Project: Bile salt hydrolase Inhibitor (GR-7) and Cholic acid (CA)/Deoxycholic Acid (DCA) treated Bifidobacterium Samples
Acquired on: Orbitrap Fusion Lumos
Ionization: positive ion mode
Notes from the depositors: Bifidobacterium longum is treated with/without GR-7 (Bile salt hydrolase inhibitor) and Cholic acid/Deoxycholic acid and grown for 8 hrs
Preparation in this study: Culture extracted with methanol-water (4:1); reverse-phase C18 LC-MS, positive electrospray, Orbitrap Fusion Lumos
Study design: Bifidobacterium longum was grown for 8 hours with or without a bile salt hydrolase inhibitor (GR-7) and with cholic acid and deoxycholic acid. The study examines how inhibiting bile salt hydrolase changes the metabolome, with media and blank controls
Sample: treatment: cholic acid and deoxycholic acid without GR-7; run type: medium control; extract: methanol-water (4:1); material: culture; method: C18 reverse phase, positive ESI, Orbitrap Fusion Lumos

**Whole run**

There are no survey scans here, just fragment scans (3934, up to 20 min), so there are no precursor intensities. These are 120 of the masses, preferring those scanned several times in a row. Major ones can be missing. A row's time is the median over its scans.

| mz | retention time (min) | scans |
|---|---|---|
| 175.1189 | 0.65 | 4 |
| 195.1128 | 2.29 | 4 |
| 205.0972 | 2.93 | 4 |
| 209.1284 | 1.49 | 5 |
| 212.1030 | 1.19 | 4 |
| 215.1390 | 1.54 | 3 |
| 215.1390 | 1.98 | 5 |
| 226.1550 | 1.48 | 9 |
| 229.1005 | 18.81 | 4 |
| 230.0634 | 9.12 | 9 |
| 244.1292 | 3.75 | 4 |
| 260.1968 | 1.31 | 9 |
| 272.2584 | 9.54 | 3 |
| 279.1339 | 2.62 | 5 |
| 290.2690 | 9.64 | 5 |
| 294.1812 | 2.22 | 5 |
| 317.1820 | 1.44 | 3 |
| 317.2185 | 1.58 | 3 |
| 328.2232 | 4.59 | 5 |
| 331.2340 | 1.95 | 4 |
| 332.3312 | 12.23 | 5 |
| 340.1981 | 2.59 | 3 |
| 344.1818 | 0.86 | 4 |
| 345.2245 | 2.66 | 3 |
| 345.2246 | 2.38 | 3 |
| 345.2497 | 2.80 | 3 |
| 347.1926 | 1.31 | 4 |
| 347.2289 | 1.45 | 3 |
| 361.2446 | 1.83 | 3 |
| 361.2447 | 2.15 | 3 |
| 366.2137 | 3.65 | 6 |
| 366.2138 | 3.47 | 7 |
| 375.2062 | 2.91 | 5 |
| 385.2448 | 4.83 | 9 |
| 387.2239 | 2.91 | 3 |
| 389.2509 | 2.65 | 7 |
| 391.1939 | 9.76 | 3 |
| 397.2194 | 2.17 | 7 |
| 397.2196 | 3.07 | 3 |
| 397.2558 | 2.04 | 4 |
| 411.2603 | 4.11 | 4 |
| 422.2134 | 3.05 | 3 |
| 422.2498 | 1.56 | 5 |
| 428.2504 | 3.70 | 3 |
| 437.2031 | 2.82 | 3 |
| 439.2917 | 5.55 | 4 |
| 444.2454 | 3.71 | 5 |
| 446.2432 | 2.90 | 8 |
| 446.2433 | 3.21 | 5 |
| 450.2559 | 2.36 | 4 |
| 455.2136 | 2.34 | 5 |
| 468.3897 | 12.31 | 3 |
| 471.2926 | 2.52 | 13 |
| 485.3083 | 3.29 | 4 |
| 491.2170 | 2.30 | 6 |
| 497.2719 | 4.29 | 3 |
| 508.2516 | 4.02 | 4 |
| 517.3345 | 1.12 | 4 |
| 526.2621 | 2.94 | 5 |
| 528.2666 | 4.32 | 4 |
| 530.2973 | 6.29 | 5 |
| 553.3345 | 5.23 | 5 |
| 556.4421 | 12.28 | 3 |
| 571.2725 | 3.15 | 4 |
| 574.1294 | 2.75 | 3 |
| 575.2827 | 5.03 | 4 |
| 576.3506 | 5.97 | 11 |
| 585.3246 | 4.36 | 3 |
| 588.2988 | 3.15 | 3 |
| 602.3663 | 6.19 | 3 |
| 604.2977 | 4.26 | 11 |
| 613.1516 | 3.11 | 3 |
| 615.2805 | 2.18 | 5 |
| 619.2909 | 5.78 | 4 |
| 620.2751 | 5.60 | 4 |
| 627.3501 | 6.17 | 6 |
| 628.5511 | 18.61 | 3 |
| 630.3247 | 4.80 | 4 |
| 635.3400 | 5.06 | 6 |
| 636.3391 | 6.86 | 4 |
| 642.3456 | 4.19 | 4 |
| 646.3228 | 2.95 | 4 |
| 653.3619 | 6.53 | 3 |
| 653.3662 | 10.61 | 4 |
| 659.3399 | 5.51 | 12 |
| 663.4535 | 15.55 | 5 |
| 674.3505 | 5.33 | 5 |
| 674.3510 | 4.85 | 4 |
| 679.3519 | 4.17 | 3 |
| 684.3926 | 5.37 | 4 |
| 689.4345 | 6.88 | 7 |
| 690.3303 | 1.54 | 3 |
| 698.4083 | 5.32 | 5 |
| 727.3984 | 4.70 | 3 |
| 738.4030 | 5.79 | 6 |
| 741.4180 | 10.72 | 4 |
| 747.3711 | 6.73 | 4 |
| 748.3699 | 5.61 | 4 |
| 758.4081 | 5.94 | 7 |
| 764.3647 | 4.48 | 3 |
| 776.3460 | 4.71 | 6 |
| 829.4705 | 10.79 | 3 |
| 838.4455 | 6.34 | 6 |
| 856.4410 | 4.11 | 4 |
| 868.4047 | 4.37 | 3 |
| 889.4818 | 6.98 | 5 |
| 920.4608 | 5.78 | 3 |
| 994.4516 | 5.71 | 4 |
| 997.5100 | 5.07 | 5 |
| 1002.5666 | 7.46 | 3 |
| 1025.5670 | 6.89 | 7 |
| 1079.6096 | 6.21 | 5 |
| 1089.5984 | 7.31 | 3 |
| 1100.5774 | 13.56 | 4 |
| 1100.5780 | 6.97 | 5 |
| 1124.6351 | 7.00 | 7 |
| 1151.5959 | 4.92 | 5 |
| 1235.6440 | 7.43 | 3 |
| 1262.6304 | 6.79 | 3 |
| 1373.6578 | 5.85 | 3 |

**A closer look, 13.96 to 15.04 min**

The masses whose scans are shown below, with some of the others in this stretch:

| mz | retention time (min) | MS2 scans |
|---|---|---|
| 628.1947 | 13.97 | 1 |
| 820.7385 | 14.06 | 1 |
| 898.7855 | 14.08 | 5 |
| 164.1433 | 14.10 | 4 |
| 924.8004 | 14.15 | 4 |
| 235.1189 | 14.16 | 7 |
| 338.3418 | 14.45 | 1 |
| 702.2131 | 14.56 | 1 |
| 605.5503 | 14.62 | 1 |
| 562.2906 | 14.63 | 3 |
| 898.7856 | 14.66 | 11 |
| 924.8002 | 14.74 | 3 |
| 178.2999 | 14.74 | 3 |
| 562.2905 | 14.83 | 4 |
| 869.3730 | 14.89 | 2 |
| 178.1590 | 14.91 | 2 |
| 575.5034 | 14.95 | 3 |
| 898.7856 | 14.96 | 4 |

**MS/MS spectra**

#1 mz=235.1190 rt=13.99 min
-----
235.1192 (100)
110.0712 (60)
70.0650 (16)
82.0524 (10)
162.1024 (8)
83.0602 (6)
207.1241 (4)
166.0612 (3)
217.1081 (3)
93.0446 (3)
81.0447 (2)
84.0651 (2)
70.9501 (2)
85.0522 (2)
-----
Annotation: Putatively Cyclo(his-pro) (C11H14N4O2, [M+H]+): O=C1NC(Cc2cnc[nH]2)C(=O)N2CCCC12.
Assigned peaks:
70.0650 = C4H8N+
81.0447 = C4H5N2+
83.0602 = C4H7N2+
93.0446 = C5H5N2+
110.0712 = C5H8N3+
162.1024 = C9H12N3+
166.0612 = C7H8N3O2+
207.1241 = C10H15N4O+
217.1081 = C11H13N4O+
235.1192 = C11H15N4O2+ precursor

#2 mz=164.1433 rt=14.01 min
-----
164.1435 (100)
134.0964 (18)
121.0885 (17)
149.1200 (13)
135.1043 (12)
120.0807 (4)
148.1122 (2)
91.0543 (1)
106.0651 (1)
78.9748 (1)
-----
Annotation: C11H18N+; most likely C11H17N as [M+H]+. No structure assigned. Class: Pyridines and derivatives.
Assigned peaks:
91.0543 = C7H7+
106.0651 = C7H8N+
120.0807 = C8H10N+
121.0885 = C8H11N+•
134.0964 = C9H12N+
135.1043 = C9H13N+•
148.1122 = C10H14N+
149.1200 = C10H15N+•
164.1435 = C11H18N+ precursor

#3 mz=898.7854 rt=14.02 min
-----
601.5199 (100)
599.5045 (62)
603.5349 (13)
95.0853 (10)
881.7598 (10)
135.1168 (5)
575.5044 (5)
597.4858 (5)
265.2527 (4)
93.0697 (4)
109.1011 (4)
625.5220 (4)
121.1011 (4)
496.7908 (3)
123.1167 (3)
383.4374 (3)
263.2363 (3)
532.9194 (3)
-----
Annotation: Level 3: TG 54:5 | C57H100O6 | [M+NH4]+. Sum composition; the individual chains are not resolved.
Assigned peaks:
93.0697 = C7H9+
95.0853 = C7H11+
109.1011 = C8H13+
135.1168 = C10H15+
265.2527 = C18H33O+
575.5044 = C37H67O4+
597.4858 = C39H65O4+
599.5045 = C39H67O4+
601.5199 = C39H69O4+
603.5349 = C39H71O4+
881.7598 = C57H101O6+

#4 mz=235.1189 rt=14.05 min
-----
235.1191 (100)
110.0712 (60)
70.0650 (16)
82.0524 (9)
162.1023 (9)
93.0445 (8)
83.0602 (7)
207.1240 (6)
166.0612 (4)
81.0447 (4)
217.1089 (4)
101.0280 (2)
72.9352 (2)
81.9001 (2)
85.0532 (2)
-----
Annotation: Putatively Cyclo(his-pro) (C11H14N4O2, [M+H]+): O=C1NC(Cc2cnc[nH]2)C(=O)N2CCCC12.
Assigned peaks:
70.0650 = C4H8N+
81.0447 = C4H5N2+
83.0602 = C4H7N2+
93.0445 = C5H5N2+
110.0712 = C5H8N3+
162.1023 = C9H12N3+
166.0612 = C7H8N3O2+
207.1240 = C10H15N4O+
217.1089 = C11H13N4O+
235.1191 = C11H15N4O2+ precursor

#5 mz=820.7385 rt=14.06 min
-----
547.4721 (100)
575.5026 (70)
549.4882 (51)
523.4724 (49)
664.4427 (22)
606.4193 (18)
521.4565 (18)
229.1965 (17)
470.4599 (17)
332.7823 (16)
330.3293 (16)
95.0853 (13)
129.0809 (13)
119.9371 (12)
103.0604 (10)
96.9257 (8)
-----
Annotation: Lipid: TG 48:2 (C51H94O6, [M+NH4]+). Only the total of carbons and double bonds is known.
Assigned peaks:
95.0853 = C7H11+
521.4565 = C33H61O4+
523.4724 = C33H63O4+
547.4721 = C35H63O4+
549.4882 = C35H65O4+
575.5026 = C37H67O4+

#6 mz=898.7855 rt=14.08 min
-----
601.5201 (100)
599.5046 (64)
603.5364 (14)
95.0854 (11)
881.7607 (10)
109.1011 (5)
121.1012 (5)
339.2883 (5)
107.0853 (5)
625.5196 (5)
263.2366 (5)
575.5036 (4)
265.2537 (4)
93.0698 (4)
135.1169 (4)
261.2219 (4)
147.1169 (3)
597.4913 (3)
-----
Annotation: Level 3: TG 54:5 | C57H100O6 | [M+NH4]+. Only the total of carbons and double bonds is known.
Assigned peaks:
93.0698 = C7H9+
95.0854 = C7H11+
107.0853 = C8H11+
109.1011 = C8H13+
121.1012 = C9H13+
263.2366 = C18H31O+
339.2883 = C21H39O3+
575.5036 = C37H67O4+
599.5046 = C39H67O4+
601.5201 = C39H69O4+
625.5196 = C41H69O4+
881.7607 = C57H101O6+

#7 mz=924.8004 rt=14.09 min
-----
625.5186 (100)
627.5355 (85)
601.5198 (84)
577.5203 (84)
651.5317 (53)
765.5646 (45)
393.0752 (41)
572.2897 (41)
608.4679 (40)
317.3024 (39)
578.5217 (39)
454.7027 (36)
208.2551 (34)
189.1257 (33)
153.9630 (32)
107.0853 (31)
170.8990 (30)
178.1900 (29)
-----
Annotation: Lipid: TG 56:6 (C59H102O6, [M+NH4]+).
Assigned peaks:
107.0853 = C8H11+
577.5203 = C37H69O4+
601.5198 = C39H69O4+
625.5186 = C41H69O4+
627.5355 = C41H71O4+

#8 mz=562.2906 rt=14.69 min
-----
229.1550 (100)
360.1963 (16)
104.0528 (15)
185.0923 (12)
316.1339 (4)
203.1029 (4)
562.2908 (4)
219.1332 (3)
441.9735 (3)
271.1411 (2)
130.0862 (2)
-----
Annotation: C24H44N5O8S+; most likely C24H43N5O8S as [M+H]+. No structure assigned.
Assigned peaks:
104.0528 = C4H10NS+
185.0923 = C8H13N2O3+
203.1029 = C8H15N2O4+
229.1550 = C11H21N2O3+
562.2908 = C24H44N5O8S+ precursor

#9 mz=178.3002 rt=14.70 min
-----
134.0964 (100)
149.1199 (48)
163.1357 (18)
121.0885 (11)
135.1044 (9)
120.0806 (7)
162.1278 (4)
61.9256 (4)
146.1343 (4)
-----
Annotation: No formula scored well. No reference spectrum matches.

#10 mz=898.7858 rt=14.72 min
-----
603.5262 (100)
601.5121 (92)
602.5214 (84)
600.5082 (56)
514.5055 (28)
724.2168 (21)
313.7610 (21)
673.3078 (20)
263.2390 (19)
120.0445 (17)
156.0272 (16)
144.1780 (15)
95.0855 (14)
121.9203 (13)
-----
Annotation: Ion formula C57H104NO6+; adduct and structure open.

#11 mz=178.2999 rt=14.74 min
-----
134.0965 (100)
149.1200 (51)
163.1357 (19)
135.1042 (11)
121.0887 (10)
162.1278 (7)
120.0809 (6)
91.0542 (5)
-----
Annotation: No formula scored well. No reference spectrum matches.

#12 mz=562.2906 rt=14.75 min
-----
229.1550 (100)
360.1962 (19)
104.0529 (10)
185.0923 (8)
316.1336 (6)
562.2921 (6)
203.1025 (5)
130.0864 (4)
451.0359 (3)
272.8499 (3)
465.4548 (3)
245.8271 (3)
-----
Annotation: C24H44N5O8S+; most likely C24H43N5O8S as [M+H]+. No structure assigned.
Assigned peaks:
104.0529 = C4H10NS+
185.0923 = C8H13N2O3+
203.1025 = C8H15N2O4+
229.1550 = C11H21N2O3+
562.2921 = C24H44N5O8S+ precursor

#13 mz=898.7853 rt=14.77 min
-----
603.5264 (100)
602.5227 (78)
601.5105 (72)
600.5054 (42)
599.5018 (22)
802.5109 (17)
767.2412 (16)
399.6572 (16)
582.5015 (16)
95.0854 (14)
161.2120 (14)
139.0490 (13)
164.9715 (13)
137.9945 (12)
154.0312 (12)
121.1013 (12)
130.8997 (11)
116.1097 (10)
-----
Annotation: Ion formula C57H104NO6+; adduct and structure open.

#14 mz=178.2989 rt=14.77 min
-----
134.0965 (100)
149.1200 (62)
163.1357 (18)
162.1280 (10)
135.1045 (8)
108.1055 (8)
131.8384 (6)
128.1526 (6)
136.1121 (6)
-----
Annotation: No formula scored well. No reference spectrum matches.

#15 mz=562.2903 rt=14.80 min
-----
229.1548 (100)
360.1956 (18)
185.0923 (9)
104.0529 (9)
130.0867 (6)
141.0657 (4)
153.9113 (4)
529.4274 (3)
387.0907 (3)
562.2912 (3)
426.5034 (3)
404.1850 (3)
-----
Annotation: C24H44N5O8S+; most likely C24H43N5O8S as [M+H]+. No structure assigned. This scan alone may not settle the call.
Assigned peaks:
104.0529 = C4H10NS+
130.0867 = C6H12NO2+
141.0657 = C6H9N2O2+
185.0923 = C8H13N2O3+
229.1548 = C11H21N2O3+
360.1956 = C16H30N3O4S+
562.2912 = C24H44N5O8S+ precursor

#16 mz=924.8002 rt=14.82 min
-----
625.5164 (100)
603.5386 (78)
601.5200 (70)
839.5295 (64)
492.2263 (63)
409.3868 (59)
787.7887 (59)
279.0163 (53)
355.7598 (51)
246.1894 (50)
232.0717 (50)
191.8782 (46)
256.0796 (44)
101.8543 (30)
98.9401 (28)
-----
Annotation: Ion formula C59H106NO6+; adduct and structure open.

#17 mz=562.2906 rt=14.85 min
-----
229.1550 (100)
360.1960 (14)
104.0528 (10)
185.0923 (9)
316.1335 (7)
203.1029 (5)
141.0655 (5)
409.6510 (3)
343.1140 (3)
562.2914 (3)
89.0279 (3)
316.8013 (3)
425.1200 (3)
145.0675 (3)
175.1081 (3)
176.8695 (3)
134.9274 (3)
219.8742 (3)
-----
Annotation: C24H44N5O8S+; most likely C24H43N5O8S as [M+H]+. No structure assigned.
Assigned peaks:
104.0528 = C4H10NS+
141.0655 = C6H9N2O2+
185.0923 = C8H13N2O3+
203.1029 = C8H15N2O4+
229.1550 = C11H21N2O3+
562.2914 = C24H44N5O8S+ precursor

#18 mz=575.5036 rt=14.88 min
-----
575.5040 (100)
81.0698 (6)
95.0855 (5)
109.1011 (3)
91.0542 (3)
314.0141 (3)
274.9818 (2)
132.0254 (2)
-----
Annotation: Tentative composition C37H67O4+.
Assigned peaks:
81.0698 = C6H9+
91.0542 = C7H7+
95.0855 = C7H11+
109.1011 = C8H13+
575.5040 = C37H67O4+ precursor

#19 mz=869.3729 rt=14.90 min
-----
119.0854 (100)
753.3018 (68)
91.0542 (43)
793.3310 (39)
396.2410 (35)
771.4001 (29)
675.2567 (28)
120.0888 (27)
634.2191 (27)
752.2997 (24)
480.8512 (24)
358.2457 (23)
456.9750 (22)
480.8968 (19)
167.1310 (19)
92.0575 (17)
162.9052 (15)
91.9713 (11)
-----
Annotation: Tentative composition C53H59O7P2+. This scan alone may not settle the call.

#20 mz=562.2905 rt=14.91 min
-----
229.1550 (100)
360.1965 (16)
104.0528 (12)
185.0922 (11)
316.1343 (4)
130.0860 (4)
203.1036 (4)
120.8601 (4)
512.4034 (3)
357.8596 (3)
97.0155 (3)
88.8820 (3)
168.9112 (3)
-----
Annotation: C24H44N5O8S+; most likely C24H43N5O8S as [M+H]+. No structure assigned.
Assigned peaks:
104.0528 = C4H10NS+
130.0860 = C6H12NO2+
185.0922 = C8H13N2O3+
229.1550 = C11H21N2O3+

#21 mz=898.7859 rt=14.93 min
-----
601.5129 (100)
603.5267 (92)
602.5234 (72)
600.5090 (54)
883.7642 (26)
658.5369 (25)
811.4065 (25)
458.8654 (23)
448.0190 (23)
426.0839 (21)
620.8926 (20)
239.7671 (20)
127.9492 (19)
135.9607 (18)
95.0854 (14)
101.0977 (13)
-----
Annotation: Ion formula C57H104NO6+; adduct and structure open. Some main peaks are unassigned, so the spectrum may be mixed.

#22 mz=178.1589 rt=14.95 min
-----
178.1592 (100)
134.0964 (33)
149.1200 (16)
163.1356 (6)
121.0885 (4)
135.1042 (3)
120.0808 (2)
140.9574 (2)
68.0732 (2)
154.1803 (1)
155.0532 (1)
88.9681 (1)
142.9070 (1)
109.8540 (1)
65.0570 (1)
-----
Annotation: C12H20N+; most likely C12H19N as [M+H]+. No structure assigned.
Assigned peaks:
120.0808 = C8H10N+
121.0885 = C8H11N+•
134.0964 = C9H12N+
149.1200 = C10H15N+•
163.1356 = C11H17N+•
178.1592 = C12H20N+ precursor

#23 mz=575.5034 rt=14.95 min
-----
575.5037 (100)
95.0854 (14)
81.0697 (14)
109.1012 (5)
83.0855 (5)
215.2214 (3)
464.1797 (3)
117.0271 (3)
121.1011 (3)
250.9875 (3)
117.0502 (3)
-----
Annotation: Tentative composition C37H67O4+.
Assigned peaks:
81.0697 = C6H9+
83.0855 = C6H11+
95.0854 = C7H11+
109.1012 = C8H13+
121.1011 = C9H13+
575.5037 = C37H67O4+ precursor

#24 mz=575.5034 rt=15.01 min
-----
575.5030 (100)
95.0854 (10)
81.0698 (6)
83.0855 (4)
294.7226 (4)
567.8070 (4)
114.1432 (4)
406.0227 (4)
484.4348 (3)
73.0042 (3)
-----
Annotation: Tentative composition C37H67O4+.

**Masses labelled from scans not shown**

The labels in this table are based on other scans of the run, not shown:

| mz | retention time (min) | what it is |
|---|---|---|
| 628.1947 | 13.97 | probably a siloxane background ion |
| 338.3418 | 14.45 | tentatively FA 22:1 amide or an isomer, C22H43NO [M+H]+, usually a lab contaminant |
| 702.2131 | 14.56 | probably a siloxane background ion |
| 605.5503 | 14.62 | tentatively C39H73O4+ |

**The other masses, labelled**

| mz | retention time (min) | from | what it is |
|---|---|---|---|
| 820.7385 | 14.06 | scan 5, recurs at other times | TG 48:2, C51H94O6 [M+NH4]+ (perhaps background, or a peak's tail) |
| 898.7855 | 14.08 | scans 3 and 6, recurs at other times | TG 54:5, C57H100O6 [M+NH4]+ (perhaps background, or a peak's tail) |
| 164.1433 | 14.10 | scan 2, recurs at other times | probably C11H17N [M+H]+ (perhaps background, or a peak's tail) |
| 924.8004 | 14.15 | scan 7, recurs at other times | TG 56:6, C59H102O6 [M+NH4]+ (perhaps background, or a peak's tail) |
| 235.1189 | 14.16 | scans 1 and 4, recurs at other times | putatively Cyclo(his-pro), C11H14N4O2 [M+H]+ (perhaps background, or a peak's tail) |
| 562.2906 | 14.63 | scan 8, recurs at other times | probably C24H43N5O8S [M+H]+ (perhaps background, or a peak's tail) |
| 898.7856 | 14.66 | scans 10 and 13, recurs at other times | probably C57H104NO6+ (perhaps background, or a peak's tail) |
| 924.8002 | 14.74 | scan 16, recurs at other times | probably C59H106NO6+ (perhaps background, or a peak's tail) |
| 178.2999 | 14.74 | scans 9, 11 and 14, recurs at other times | unlabelled (perhaps background, or a peak's tail) |
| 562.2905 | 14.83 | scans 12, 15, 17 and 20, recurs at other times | probably C24H43N5O8S [M+H]+ (perhaps background, or a peak's tail) |
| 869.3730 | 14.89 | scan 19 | tentatively C53H59O7P2+ |
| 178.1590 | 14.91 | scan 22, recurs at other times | probably C12H19N [M+H]+ (perhaps background, or a peak's tail) |
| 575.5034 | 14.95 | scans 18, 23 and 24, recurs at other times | tentatively C37H67O4+ (perhaps background, or a peak's tail) |
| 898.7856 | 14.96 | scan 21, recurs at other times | probably C57H104NO6+ (the spectrum may be mixed) (perhaps background, or a peak's tail) |